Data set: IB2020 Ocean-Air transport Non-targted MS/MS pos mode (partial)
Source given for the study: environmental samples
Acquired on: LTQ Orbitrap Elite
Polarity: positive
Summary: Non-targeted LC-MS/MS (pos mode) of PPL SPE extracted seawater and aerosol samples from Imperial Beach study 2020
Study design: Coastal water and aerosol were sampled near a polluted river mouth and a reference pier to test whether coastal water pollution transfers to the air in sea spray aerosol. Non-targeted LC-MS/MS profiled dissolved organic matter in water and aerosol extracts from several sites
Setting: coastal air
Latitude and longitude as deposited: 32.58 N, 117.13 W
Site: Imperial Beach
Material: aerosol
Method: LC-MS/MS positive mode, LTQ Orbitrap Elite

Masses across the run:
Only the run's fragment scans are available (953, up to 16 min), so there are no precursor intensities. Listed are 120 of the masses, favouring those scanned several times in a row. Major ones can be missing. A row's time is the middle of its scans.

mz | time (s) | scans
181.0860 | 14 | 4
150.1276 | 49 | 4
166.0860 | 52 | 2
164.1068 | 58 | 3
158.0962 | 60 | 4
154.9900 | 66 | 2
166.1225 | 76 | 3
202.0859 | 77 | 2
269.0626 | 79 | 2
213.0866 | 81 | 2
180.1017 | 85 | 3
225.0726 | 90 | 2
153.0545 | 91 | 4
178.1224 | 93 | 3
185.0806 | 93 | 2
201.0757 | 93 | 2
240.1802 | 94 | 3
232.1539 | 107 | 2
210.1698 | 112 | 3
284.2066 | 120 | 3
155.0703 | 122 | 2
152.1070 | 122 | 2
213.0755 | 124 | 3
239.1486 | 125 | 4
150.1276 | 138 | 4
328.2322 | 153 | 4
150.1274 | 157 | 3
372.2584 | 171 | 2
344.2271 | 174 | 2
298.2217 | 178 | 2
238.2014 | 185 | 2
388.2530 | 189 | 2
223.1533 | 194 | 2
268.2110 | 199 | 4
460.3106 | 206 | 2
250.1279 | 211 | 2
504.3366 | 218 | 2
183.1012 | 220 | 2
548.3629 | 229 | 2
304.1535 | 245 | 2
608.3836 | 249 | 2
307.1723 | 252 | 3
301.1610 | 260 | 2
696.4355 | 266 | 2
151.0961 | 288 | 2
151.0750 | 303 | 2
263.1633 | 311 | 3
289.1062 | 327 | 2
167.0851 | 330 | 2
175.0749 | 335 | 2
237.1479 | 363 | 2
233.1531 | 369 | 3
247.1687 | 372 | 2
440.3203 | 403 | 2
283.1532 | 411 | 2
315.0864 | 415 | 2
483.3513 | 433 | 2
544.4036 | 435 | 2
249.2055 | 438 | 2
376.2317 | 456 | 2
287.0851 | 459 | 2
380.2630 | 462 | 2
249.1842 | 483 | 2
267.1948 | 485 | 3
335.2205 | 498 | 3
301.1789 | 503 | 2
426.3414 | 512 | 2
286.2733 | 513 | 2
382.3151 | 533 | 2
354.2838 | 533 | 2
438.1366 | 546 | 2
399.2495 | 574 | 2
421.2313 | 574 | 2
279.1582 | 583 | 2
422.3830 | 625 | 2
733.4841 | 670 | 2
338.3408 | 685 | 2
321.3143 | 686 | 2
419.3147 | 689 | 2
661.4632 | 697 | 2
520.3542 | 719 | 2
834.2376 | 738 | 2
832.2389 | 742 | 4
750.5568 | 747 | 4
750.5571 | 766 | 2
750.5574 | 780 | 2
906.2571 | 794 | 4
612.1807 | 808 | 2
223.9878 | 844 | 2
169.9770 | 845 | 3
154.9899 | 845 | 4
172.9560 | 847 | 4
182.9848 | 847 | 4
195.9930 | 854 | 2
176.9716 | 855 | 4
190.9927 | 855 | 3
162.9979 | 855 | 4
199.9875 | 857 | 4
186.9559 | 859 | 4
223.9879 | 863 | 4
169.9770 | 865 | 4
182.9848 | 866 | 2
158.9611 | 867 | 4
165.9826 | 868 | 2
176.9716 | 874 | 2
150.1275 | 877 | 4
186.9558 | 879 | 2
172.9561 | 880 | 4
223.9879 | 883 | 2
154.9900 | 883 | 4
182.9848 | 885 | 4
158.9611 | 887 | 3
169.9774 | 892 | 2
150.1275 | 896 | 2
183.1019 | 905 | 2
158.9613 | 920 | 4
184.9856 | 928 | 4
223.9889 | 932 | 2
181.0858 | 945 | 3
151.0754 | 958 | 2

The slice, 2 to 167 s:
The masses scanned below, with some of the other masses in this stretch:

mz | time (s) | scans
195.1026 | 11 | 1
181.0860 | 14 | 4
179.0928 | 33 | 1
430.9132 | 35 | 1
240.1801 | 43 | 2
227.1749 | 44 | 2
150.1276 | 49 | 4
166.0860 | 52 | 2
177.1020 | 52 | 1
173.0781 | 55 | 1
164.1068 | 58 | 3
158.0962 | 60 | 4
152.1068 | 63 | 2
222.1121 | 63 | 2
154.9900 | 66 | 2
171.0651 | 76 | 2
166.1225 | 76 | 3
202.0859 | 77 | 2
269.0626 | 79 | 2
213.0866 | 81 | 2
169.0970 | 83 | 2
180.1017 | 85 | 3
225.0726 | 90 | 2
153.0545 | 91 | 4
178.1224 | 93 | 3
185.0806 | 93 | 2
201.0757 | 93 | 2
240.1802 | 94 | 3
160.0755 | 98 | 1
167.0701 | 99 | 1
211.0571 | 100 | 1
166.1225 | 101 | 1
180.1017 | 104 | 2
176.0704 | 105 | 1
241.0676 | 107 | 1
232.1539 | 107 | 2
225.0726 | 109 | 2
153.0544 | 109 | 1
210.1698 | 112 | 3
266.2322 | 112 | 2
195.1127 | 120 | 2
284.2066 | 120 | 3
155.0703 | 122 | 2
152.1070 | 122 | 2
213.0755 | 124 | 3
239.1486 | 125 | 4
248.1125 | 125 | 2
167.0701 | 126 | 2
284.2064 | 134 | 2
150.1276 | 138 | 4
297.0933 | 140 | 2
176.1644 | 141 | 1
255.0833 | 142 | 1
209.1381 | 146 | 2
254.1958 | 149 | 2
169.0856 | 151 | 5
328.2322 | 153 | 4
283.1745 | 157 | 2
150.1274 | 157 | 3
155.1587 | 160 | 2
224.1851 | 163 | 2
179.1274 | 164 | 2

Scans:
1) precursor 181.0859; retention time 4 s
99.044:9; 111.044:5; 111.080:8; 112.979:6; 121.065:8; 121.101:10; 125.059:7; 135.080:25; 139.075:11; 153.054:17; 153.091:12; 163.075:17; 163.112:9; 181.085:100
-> Likely formula C10H12O3 ([M+H]+, ion C10H13O3+).
Chance of each structure for C10H12O3 [M+H]+: COc1ccc(CCC(=O)O)cc1 0.11; none of these 0.89

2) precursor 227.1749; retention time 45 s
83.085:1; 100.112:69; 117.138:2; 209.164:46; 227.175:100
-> Peaks explained: 209.164 C12H21N2O+, 100.112 C6H14N+. The ion is C12H23N2O2+.

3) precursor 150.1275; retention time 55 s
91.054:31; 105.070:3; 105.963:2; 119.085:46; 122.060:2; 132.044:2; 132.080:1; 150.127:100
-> The ion is C10H16N+.

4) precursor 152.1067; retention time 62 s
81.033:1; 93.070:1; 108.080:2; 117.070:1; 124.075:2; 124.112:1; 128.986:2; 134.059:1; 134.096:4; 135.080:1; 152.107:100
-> The ion is C9H14NO+.
Chance of each structure for C9H15NO2 [M+H-H2O]+: 2-(2,3,5,6,7,8-hexahydro-1H-pyrrolizin-1-yl)acetic acid, O=C(O)CC1CCN2CCCC12 0.16; none of these 0.84

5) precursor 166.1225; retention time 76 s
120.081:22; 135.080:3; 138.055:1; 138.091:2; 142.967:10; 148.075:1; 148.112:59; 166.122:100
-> The ion is C10H16NO+.

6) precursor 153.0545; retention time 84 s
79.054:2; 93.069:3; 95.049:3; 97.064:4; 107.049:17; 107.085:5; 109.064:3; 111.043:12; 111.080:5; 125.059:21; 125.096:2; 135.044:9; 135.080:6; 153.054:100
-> Assigned ions: 135.044 C8H7O2+, 125.059 C7H9O2+, 111.043 C6H7O2+, 107.049 C7H7O+. The ion is C8H9O3+.

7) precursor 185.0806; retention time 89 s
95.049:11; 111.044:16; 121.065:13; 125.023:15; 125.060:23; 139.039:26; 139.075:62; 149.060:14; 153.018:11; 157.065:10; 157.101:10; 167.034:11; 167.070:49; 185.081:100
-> Peaks explained: 167.070 C9H11O3+, 139.075 C8H11O2+, 139.039 C7H7O3+, 125.060 C7H9O2+, 125.023 C6H5O3+, 111.044 C6H7O2+. Likely formula C9H12O4 ([M+H]+, ion C9H13O4+).

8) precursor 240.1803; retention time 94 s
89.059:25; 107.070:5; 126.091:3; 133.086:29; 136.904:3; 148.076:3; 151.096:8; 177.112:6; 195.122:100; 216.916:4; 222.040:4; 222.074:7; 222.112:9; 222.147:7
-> Likely formula C10H22O5 ([M+NH4]+, ion C10H26NO5+).
Chance of each structure for C10H22O5 [M+NH4]+: 3,6,9,12-Tetraoxatetradecan-1-ol, CCOCCOCCOCCOCCO 0.43; none of these 0.57

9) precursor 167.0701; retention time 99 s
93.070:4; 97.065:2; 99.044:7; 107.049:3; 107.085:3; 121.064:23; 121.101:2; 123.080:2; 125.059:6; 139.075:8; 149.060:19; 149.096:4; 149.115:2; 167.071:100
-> Fragments: 149.060 C9H9O2+, 121.064 C8H9O+. Level 3: related to the [M+H-H2O]+ ion of 3,4-dihydroxyphenylglycol, OCC(O)c1ccc(O)c(O)c1, with +CH2 (+14.0157 Da). (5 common, 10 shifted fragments) That gives C9H11O3+. Suggests one more CH2 (methylated form or homolog). Treat the relationship as a lead only.

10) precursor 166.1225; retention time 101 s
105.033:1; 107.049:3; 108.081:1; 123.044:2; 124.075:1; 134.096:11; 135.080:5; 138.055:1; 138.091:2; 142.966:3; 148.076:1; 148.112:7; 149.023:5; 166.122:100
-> Fragment formulas: 148.112 C10H14N+, 135.080 C9H11O+, 134.096 C9H12N+, 107.049 C7H7O+. The ion is C10H16NO+.

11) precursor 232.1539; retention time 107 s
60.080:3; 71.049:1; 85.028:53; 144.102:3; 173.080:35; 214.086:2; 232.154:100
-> The ion is C11H22NO4+. Likely class: Fatty Acyls.

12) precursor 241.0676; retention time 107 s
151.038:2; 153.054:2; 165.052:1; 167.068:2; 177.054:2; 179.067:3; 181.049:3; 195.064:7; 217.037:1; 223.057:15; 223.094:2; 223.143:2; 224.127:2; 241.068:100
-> Likely formula C9H14O6 ([M+Na]+, ion C9H14NaO6+).

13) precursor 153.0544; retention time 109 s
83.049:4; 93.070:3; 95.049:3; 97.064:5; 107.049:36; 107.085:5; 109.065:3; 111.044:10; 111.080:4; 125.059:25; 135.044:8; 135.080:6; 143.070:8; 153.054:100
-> The ion is C8H9O3+.

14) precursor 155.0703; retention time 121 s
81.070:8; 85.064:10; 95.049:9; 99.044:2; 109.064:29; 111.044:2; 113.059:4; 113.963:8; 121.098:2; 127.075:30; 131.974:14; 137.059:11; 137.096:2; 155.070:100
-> The ion is C8H11O3+.

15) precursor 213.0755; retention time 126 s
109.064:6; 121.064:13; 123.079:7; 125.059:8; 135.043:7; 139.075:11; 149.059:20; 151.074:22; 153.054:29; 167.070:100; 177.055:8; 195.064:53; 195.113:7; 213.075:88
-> Precursor loses H2O to 195.064, CH2O2 to 167.070, C2H4O2 to 153.054, CH2O2 + H2O to 149.059. Likely formula C10H12O5 ([M+H]+, ion C10H13O5+).

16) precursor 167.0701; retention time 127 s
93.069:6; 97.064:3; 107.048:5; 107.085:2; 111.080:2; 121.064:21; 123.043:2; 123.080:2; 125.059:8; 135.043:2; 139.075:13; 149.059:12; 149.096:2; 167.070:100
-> Assigned product ions: 149.059 C9H9O2+, 139.075 C8H11O2+, 121.064 C8H9O+. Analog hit: 3,4-dihydroxyphenylglycol | OCC(O)c1ccc(O)c(O)c1 | [M+H-H2O]+ | delta +14.0157 | +CH2. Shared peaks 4, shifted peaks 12. Ion formula C9H11O3+. Suggests one more CH2 (methylated form or homolog). The scaffold is a hypothesis.

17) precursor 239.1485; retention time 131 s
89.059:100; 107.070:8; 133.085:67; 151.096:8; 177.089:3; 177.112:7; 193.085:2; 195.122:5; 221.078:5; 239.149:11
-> The ion is C10H23O6+. Likely class: Organooxygen compounds. May be an in-source fragment.

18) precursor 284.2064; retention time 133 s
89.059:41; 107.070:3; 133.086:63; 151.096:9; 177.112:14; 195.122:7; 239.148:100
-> Precursor loses C2H7N to 239.148. Tentatively 3,6,9,12,15-Pentaoxaheptadecan-1-ol, CCOCCOCCOCCOCCOCCO (C12H26O6, [M+NH4]+).
Chance of each structure for C12H26O6 [M+NH4]+: 3,6,9,12,15-Pentaoxaheptadecan-1-ol, CCOCCOCCOCCOCCOCCO 0.55; none of these 0.45

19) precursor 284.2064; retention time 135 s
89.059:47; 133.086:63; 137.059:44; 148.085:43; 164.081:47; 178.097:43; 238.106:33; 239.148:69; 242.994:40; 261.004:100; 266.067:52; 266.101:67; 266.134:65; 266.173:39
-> Precursor loses C2H7N to 239.148. The ion is C12H30NO6+. A better scan would help confirm this.

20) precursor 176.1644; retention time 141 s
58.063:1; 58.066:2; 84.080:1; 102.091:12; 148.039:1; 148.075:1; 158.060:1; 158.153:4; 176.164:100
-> The ion is C9H22NO2+.

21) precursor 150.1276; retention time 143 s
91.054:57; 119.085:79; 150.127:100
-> The ion is C10H16N+.

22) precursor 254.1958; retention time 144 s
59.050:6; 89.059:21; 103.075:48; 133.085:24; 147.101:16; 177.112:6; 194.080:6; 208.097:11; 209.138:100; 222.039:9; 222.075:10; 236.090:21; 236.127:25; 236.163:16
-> Precursor loses C2H7N to 209.138. Likely formula C11H24O5 ([M+NH4]+, ion C11H28NO5+).
Chance of each structure for C11H24O5 [M+NH4]+: 1-[2-[2-(2-ethoxyethoxy)ethoxy]ethoxy]-2-methoxyethane, CCOCCOCCOCCOCCOC 0.15; none of these 0.85

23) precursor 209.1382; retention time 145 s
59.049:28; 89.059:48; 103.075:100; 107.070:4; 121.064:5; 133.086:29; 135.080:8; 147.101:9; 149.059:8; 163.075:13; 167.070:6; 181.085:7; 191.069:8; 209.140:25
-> Assigned product ions: 133.086 C6H13O3+, 103.075 C5H11O2+, 89.059 C4H9O2+, 59.049 C3H7O+. Likely COCCOCCOCCOCCO (C9H20O5, [M+H]+). Likely class: Organooxygen compounds.
Chance of each structure for C9H20O5 [M+H]+: COCCOCCOCCOCCO 0.80; none of these 0.20

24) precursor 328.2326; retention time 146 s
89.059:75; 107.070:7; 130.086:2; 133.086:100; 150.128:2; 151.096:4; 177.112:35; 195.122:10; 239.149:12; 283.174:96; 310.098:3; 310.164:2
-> Precursor loses C2H7N to 283.174. Likely formula C14H30O7 ([M+NH4]+, ion C14H34NO7+).
Chance of each structure for C14H30O7 [M+NH4]+: CCOCCOCCOCCOCCOCCOCCO 0.61; none of these 0.39

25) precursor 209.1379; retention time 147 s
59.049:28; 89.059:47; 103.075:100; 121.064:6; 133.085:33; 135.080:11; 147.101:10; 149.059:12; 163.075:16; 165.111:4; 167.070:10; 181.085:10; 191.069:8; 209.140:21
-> The ion is C9H21O5+.

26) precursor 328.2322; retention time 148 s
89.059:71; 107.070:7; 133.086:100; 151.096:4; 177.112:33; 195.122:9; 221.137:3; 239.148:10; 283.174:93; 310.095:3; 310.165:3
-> Precursor loses C2H7N to 283.174. Likely formula C14H30O7 ([M+NH4]+, ion C14H34NO7+).
Chance of each structure for C14H30O7 [M+NH4]+: CCOCCOCCOCCOCCOCCOCCO 0.61; none of these 0.39

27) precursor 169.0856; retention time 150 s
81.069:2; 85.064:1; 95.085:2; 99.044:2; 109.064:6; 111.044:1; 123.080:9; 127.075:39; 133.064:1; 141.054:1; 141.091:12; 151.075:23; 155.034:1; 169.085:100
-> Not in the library, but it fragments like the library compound (O=C1CCc2ccc(O)cc2O1) offset by +4.0313 = +H4. (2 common, 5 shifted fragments) Likely C9H12O3, observed as [M+H]+. The scaffold is a hypothesis.

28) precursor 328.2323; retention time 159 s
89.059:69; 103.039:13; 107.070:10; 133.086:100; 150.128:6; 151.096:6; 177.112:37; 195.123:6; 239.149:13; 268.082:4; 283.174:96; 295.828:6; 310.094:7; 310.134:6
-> Precursor loses C2H7N to 283.174. Fragments: 283.174 C12H27O7+, 133.086 C6H13O3+. Likely formula C14H30O7 ([M+NH4]+, ion C14H34NO7+). Likely class: Organooxygen compounds.
Chance of each structure for C14H30O7 [M+NH4]+: CCOCCOCCOCCOCCOCCOCCO 0.61; none of these 0.39

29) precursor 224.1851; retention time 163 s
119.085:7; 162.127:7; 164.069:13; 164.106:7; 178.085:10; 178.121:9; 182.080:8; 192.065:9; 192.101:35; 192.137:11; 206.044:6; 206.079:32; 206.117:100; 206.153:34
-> No confident formula. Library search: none.

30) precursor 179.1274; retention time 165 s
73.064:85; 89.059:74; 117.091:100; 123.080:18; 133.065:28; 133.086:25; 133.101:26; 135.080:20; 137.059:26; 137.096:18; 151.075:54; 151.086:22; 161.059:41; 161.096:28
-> Precursor loses C2H6O to 133.086. Assigned product ions: 133.086 C6H13O3+, 117.091 C6H13O2+, 89.059 C4H9O2+, 73.064 C4H9O+. Tentatively 2-[2-(2-Ethoxyethoxy)ethoxy]ethanol, CCOCCOCCOCCO (C8H18O4, [M+H]+).

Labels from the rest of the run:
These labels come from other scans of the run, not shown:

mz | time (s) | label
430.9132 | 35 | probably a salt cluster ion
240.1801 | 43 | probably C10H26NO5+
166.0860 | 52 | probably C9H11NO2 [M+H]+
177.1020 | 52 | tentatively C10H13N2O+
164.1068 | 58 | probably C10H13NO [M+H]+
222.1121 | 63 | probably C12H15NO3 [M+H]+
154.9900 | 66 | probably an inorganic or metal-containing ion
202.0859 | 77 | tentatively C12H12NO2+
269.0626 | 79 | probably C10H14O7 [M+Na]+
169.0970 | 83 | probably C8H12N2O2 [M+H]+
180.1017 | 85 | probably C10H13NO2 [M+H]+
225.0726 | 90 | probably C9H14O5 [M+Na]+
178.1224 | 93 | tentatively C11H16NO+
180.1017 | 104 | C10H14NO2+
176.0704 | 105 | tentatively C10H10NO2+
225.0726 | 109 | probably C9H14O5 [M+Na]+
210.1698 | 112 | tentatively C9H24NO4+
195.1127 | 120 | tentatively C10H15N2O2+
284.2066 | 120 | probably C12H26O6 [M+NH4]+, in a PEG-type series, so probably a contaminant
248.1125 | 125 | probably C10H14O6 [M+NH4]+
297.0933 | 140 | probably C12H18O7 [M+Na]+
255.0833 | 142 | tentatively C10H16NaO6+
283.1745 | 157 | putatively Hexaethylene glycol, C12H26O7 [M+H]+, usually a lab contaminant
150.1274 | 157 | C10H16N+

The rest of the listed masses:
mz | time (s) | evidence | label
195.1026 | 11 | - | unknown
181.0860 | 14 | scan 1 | probably C10H12O3 [M+H]+
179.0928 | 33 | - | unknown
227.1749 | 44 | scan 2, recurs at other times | C12H23N2O2+ (perhaps background, or a peak's tail)
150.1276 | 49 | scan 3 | C10H16N+
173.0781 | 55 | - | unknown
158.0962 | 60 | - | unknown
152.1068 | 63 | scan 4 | C9H14NO+
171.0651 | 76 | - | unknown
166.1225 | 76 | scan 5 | C10H16NO+
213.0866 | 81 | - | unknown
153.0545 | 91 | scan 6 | C8H9O3+
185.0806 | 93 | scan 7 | probably C9H12O4 [M+H]+
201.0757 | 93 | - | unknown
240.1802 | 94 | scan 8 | probably C10H22O5 [M+NH4]+, in a PEG-type series, so probably a contaminant
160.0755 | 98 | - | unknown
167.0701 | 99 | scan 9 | C9H11O3+
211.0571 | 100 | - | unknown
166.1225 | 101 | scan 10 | C10H16NO+
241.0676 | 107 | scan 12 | probably C9H14O6 [M+Na]+
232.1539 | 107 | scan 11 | C11H22NO4+
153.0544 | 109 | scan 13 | C8H9O3+
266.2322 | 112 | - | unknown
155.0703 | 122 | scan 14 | C8H11O3+
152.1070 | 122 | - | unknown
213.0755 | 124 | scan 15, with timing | probably [M+H-H2O]+ of the molecule that gives 248.1125 (C10H14O6)
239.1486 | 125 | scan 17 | C10H23O6+, in a PEG-type series, so probably a contaminant
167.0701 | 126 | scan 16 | C9H11O3+
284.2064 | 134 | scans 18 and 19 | tentatively 3,6,9,12,15-Pentaoxaheptadecan-1-ol, C12H26O6 [M+NH4]+, usually a lab contaminant
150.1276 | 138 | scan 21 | C10H16N+
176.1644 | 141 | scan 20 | C9H22NO2+
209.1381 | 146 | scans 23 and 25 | likely COCCOCCOCCOCCO, C9H20O5 [M+H]+, usually a lab contaminant
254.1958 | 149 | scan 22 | probably C11H24O5 [M+NH4]+
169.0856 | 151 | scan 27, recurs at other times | probably C9H12O3 [M+H]+ (perhaps background, or a peak's tail)
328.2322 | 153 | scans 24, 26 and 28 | probably C14H30O7 [M+NH4]+, in a PEG-type series, so probably a contaminant
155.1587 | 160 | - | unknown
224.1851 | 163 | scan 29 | unknown
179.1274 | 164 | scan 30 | tentatively 2-[2-(2-Ethoxyethoxy)ethoxy]ethanol, C8H18O4 [M+H]+, usually a lab contaminant

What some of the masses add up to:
- At 125 s, 2 masses probably come from one molecule, C10H14O6: 248.1125 [M+NH4]+ and 213.0755 [M+H-H2O]+.